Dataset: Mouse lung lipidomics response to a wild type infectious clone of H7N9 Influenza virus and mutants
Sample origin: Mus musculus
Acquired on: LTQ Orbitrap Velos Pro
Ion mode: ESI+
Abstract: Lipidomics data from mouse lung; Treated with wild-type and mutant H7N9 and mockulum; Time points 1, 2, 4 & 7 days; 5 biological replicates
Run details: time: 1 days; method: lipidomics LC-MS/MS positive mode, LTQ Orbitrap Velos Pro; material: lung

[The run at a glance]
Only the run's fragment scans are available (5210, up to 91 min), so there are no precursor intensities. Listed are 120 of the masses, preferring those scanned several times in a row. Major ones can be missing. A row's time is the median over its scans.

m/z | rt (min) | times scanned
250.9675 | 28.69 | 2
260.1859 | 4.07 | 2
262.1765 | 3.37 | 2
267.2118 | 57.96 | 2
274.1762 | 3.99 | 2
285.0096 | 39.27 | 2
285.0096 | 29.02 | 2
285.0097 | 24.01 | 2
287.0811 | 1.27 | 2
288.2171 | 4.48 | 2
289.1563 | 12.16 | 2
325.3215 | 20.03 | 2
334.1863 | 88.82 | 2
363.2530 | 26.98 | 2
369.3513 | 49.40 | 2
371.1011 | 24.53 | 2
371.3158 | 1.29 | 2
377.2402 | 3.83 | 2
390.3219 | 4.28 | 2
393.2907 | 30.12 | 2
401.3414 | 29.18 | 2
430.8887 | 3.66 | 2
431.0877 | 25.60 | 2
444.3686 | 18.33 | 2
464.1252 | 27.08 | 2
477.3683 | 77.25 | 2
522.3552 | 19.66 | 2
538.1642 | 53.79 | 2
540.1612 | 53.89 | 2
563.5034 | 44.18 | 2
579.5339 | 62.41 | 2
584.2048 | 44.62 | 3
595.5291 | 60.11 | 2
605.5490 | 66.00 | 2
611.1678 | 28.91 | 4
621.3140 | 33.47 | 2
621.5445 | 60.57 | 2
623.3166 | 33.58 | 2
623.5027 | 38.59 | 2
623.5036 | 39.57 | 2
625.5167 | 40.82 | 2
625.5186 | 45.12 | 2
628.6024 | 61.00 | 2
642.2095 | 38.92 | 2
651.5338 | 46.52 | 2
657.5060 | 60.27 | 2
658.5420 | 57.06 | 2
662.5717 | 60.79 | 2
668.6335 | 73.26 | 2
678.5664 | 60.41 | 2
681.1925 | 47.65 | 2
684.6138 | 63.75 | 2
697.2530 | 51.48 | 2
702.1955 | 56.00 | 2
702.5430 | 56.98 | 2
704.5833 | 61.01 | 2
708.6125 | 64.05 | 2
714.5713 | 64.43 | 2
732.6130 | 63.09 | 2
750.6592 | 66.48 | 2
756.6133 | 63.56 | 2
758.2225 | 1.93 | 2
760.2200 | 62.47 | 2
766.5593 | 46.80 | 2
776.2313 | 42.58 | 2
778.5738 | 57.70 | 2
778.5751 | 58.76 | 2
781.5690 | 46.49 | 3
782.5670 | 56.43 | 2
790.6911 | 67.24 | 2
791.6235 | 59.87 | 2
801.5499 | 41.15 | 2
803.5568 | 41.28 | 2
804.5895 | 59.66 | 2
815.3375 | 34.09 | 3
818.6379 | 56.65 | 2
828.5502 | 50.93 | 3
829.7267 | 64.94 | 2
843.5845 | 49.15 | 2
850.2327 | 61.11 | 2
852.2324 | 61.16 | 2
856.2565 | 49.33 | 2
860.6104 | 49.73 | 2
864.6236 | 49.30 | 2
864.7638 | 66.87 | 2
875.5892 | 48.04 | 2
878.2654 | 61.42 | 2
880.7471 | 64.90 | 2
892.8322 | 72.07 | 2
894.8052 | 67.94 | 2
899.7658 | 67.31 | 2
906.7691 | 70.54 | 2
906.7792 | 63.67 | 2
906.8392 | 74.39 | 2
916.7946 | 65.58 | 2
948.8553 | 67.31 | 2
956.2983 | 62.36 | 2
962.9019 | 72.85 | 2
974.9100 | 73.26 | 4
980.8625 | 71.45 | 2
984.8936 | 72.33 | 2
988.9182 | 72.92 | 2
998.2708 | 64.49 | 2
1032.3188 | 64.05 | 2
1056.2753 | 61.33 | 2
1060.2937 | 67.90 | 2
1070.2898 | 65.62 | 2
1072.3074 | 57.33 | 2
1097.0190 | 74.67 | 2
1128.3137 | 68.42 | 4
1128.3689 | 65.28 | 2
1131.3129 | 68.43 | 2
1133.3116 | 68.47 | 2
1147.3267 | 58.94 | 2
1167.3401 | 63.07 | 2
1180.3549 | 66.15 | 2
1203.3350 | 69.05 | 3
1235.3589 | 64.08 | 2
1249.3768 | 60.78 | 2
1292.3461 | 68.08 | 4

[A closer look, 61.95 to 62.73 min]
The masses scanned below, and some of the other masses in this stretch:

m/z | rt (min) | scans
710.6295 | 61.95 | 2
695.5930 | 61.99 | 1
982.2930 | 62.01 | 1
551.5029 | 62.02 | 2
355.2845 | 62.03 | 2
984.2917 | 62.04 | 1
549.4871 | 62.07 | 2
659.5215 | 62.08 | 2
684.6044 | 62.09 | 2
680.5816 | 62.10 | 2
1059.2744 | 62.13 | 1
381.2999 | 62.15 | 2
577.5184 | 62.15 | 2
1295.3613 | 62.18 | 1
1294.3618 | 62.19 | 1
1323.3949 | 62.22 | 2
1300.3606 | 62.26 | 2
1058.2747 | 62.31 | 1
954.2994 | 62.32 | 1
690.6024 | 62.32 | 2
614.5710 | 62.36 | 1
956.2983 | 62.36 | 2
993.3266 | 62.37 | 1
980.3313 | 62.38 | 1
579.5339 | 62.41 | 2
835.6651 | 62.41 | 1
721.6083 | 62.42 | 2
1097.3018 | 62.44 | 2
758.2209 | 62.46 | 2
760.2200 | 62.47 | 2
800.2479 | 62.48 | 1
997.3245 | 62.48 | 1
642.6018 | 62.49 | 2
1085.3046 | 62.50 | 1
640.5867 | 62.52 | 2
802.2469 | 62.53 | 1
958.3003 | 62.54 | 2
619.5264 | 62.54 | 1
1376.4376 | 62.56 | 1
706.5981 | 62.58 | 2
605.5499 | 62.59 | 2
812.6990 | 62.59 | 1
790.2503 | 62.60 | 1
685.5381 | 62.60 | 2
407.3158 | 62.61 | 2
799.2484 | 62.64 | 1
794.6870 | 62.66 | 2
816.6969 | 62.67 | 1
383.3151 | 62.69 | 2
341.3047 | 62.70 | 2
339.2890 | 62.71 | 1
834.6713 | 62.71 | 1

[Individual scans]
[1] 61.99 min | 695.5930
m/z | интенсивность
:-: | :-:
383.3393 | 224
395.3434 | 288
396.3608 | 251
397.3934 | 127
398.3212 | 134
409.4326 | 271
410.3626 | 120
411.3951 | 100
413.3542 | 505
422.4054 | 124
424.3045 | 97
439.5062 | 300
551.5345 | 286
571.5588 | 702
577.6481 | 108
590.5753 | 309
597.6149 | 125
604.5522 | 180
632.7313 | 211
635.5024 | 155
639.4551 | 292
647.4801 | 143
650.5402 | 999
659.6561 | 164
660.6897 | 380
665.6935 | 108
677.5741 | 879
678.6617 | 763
Best ion formula, uncertain: C41H79N2O6+. Another ion of the same compound would help confirm this.

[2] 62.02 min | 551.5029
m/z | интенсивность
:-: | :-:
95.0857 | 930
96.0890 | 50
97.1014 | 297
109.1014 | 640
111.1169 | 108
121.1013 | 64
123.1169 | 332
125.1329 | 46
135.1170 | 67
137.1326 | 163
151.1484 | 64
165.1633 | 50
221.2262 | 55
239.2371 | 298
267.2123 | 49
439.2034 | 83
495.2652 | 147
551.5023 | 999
The ion is C35H67O4+.
Assigned peaks: 95.0857 C7H11+; 97.1014 C7H13+; 109.1014 C8H13+; 111.1169 C8H15+; 121.1013 C9H13+; 123.1169 C9H15+; 125.1329 C9H17+; 135.1170 C10H15+; 137.1326 C10H17+; 151.1484 C11H19+; 165.1633 C12H21+; 221.2262 C16H29+; 239.2371 C16H31O+; 267.2123 C20H27+; 551.5023 C35H67O4+ precursor

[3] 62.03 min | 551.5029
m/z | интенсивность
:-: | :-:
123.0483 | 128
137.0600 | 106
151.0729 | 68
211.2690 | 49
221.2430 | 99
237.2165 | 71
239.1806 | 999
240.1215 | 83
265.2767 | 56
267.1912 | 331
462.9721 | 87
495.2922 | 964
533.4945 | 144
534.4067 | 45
Best ion formula, uncertain: C35H67O4+.

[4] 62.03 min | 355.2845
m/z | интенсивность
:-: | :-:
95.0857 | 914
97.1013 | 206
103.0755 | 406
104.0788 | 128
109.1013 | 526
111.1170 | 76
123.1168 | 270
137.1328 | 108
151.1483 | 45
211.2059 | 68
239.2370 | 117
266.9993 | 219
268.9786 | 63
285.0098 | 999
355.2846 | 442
Best ion formula, uncertain: C21H39O4+.
Assigned peaks: 95.0857 C7H11+; 97.1013 C7H13+; 103.0755 C5H11O2+; 109.1013 C8H13+; 111.1170 C8H15+; 123.1168 C9H15+; 137.1328 C10H17+; 151.1483 C11H19+; 211.2059 C14H27O+; 239.2370 C16H31O+; 355.2846 C21H39O4+ precursor

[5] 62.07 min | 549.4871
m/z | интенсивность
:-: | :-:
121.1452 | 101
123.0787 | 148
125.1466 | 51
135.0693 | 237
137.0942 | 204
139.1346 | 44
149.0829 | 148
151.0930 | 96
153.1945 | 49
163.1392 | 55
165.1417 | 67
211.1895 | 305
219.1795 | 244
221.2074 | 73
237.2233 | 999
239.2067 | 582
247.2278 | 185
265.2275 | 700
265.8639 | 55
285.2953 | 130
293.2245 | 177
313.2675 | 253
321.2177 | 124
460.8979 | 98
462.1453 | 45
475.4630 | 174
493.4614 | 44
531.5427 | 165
The ion is C35H65O4+. A better scan would help confirm this.

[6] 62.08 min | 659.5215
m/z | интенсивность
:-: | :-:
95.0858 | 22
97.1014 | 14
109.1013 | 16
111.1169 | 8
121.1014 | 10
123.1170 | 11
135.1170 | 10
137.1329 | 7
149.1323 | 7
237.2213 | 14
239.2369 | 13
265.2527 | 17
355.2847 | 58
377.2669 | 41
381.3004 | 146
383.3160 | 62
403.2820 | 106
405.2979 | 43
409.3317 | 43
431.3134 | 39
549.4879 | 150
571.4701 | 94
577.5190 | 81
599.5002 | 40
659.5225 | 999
C39H72NaO6+; most likely C39H72O6 as [M+Na]+. No structure assigned.
Assigned peaks: 95.0858 C7H11+; 97.1014 C7H13+; 109.1013 C8H13+; 111.1169 C8H15+; 121.1014 C9H13+; 123.1170 C9H15+; 135.1170 C10H15+; 137.1329 C10H17+; 149.1323 C11H17+; 237.2213 C16H29O+; 239.2369 C16H31O+; 265.2527 C18H33O+; 355.2847 C21H39O4+; 377.2669 C21H38NaO4+; 381.3004 C23H41O4+; 383.3160 C23H43O4+; 403.2820 C23H40NaO4+; 405.2979 C23H42NaO4+; 409.3317 C25H45O4+; 431.3134 C25H44NaO4+; 599.5002 C37H68NaO4+; 659.5225 C39H72NaO6+ precursor

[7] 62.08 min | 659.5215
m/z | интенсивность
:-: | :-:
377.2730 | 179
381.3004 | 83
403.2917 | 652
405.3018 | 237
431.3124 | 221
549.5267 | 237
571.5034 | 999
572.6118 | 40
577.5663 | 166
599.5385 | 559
The ion is C39H72NaO6+. A better scan would help confirm this.

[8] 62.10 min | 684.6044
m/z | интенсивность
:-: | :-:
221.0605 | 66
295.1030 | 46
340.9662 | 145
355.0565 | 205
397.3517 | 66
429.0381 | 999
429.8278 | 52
Reads as siloxane background ion. A better scan would help confirm this.

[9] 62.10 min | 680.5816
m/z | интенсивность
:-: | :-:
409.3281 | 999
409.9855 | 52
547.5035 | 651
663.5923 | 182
The ion is C41H78NO6+. A better scan would help confirm this.

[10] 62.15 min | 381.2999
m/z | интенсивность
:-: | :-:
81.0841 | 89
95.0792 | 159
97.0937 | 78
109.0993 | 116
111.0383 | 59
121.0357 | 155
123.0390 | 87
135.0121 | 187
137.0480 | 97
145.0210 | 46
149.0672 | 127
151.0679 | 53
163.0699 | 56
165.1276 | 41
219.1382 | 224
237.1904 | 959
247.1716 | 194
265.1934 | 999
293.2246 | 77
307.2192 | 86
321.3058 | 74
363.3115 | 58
The ion is C23H41O4+. A better scan would help confirm this. Some main peaks are unassigned, so the spectrum may be mixed.

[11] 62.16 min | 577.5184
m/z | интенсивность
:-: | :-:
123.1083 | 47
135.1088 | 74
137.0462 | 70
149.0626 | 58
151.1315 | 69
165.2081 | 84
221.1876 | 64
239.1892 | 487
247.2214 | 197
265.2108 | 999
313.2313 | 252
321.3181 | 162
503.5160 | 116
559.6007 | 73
The ion is C37H69O4+. A better scan would help confirm this.

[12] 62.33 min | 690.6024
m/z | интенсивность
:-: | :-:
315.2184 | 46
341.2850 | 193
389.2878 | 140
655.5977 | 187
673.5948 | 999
Best ion formula, uncertain: C43H80NO5+.

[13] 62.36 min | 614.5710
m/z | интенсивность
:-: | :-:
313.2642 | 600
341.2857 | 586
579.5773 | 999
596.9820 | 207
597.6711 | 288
Best ion formula, uncertain: C37H76NO5+. A better scan would help confirm this. Some main peaks are unassigned, so the spectrum may be mixed.

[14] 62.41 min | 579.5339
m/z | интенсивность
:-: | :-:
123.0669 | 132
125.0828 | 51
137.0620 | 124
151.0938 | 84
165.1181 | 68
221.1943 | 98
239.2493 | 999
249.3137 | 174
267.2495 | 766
The ion is C37H71O4+. A better scan would help confirm this.

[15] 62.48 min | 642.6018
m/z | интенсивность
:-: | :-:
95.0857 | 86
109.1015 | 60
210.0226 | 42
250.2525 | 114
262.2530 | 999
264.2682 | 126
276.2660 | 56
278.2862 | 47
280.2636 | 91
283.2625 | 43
Best ion formula, uncertain: C39H80NO5+. A better scan would help confirm this.
Assigned peaks: 95.0857 C7H11+; 109.1015 C8H13+; 250.2525 C17H32N+; 262.2530 C18H32N+; 264.2682 C18H34N+; 280.2636 C18H34NO+; 283.2625 C18H35O2+

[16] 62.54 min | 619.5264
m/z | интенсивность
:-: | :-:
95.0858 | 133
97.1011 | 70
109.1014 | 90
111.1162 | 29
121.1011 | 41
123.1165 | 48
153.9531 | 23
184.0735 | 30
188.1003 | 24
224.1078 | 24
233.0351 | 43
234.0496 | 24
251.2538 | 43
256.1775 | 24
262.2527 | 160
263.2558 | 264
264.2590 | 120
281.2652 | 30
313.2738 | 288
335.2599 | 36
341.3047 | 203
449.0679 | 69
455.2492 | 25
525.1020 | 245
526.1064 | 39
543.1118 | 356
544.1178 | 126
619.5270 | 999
The ion is C37H72NaO5+.

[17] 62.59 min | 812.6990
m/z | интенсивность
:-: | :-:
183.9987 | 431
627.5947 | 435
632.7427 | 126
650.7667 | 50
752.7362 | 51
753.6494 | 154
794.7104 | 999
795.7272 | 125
Best ion formula, uncertain: C48H94NO8+. A better scan would help confirm this. Some main peaks are unassigned, so the spectrum may be mixed.

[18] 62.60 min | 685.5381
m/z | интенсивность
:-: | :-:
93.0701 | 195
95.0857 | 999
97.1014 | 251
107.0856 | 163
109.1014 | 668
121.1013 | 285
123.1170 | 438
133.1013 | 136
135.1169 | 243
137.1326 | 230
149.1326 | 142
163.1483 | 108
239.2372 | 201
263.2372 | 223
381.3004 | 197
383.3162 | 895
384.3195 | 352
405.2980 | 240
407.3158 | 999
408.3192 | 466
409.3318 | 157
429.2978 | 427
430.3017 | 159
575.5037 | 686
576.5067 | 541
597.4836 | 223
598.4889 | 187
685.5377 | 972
C41H74NaO6+; most likely C41H74O6 as [M+Na]+. No structure assigned.
Assigned peaks: 93.0701 C7H9+; 95.0857 C7H11+; 97.1014 C7H13+; 107.0856 C8H11+; 109.1014 C8H13+; 121.1013 C9H13+; 123.1170 C9H15+; 133.1013 C10H13+; 135.1169 C10H15+; 137.1326 C10H17+; 149.1326 C11H17+; 163.1483 C12H19+; 239.2372 C16H31O+; 263.2372 C18H31O+; 381.3004 C23H41O4+; 383.3162 C23H43O4+; 405.2980 C23H42NaO4+; 409.3318 C25H45O4+; 429.2978 C25H42NaO4+; 597.4836 C37H66NaO4+; 685.5377 C41H74NaO6+ precursor

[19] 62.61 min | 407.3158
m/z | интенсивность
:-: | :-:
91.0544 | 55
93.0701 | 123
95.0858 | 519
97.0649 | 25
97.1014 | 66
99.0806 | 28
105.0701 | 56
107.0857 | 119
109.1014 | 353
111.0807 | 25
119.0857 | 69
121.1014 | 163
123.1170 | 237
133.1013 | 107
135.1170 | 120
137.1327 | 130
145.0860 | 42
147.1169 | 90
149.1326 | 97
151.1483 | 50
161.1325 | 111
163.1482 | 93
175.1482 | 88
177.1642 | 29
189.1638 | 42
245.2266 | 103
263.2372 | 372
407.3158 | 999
The ion is C25H43O4+.
Assigned peaks: 91.0544 C7H7+; 93.0701 C7H9+; 95.0858 C7H11+; 97.0649 C6H9O+; 97.1014 C7H13+; 99.0806 C6H11O+; 105.0701 C8H9+; 107.0857 C8H11+; 109.1014 C8H13+; 111.0807 C7H11O+; 119.0857 C9H11+; 121.1014 C9H13+; 123.1170 C9H15+; 133.1013 C10H13+; 135.1170 C10H15+; 137.1327 C10H17+; 145.0860 C7H13O3+; 147.1169 C11H15+; 149.1326 C11H17+; 151.1483 C11H19+; 161.1325 C12H17+; 163.1482 C12H19+; 175.1482 C13H19+; 177.1642 C13H21+; 189.1638 C14H21+; 245.2266 C18H29+; 263.2372 C18H31O+; 407.3158 C25H43O4+ precursor

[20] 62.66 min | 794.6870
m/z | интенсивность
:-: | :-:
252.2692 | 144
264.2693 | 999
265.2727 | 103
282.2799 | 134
C48H92NO7+; most likely C48H93NO8 as [M+H-H2O]+. No structure assigned.
Assigned peaks: 252.2692 C17H34N+; 264.2693 C18H34N+; 282.2799 C18H36NO+

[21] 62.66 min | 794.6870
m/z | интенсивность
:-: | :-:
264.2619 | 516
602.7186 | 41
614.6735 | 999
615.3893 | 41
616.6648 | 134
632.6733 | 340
C48H92NO7+; most likely C48H93NO8 as [M+H-H2O]+. No structure assigned. A better scan would help confirm this.
Assigned peaks: 632.6733 C43H86NO+

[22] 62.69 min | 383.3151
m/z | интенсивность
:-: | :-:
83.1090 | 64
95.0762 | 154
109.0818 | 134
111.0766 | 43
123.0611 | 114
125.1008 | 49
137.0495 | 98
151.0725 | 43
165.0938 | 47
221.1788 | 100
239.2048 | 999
The ion is C23H43O4+. A better scan would help confirm this. Some main peaks are unassigned, so the spectrum may be mixed.

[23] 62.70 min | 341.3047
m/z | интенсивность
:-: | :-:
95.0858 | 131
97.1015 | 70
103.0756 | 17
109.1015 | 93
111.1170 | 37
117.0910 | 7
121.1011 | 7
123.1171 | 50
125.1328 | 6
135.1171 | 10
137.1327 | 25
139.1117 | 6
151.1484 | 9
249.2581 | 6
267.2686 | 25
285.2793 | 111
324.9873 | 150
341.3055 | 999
The ion is C21H41O3+.
Assigned peaks: 95.0858 C7H11+; 97.1015 C7H13+; 103.0756 C5H11O2+; 109.1015 C8H13+; 111.1170 C8H15+; 117.0910 C6H13O2+; 121.1011 C9H13+; 123.1171 C9H15+; 125.1328 C9H17+; 135.1171 C10H15+; 137.1327 C10H17+; 139.1117 C9H15O+; 151.1484 C11H19+; 249.2581 C18H33+; 267.2686 C18H35O+; 285.2793 C18H37O2+; 341.3055 C21H41O3+ precursor

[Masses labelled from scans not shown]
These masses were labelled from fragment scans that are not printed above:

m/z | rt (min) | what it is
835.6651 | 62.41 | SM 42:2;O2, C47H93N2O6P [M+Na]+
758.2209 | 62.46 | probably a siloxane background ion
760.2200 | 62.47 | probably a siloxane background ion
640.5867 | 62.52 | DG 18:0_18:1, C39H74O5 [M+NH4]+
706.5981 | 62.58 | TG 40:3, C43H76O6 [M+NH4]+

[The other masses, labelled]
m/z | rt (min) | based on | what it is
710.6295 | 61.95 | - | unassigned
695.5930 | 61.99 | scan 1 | tentatively C41H79N2O6+
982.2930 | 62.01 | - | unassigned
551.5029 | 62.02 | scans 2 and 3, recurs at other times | C35H67O4+ (perhaps background, or a peak's tail)
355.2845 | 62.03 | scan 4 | tentatively C21H39O4+
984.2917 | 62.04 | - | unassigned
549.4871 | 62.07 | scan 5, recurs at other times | probably C35H65O4+ (perhaps background, or a peak's tail)
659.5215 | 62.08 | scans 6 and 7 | probably C39H72O6 [M+Na]+
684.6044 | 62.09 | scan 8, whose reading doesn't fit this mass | unassigned
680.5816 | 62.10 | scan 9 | probably C41H78NO6+
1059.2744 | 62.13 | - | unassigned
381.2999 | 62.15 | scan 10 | probably C23H41O4+ (the spectrum may be mixed)
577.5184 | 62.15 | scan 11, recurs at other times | probably C37H69O4+ (perhaps background, or a peak's tail)
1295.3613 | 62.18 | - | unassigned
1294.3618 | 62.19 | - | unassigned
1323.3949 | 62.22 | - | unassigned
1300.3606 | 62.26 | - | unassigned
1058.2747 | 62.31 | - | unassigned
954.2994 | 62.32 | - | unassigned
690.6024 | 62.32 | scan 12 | tentatively C43H80NO5+
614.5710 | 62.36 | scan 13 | tentatively C37H76NO5+ (the spectrum may be mixed)
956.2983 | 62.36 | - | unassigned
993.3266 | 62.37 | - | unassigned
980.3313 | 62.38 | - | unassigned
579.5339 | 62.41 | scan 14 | probably C37H71O4+
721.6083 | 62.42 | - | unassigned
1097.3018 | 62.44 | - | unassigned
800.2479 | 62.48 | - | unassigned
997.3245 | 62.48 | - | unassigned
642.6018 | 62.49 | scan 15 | tentatively C39H80NO5+
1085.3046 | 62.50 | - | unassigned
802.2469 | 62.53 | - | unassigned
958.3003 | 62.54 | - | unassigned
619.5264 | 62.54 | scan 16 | probably C37H72NaO5+
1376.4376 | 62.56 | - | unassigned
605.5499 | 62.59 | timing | probably [M+H-H2O]+ of the molecule that gives 640.5867 (DG 18:0_18:1)
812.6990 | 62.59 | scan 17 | tentatively C48H94NO8+ (the spectrum may be mixed)
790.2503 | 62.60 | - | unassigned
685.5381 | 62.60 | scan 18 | probably C41H74O6 [M+Na]+
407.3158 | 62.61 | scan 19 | C25H43O4+
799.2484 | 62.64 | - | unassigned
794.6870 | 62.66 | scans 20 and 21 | probably C48H93NO8 [M+H-H2O]+
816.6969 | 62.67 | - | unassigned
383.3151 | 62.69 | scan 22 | probably C23H43O4+ (the spectrum may be mixed)
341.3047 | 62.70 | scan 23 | C21H41O3+
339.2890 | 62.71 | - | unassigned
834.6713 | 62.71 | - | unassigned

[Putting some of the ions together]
- At 62.52 min, 2 masses probably come from one molecule, DG 18:0_18:1 (C39H74O5): 640.5867 [M+NH4]+ and 605.5499 [M+H-H2O]+.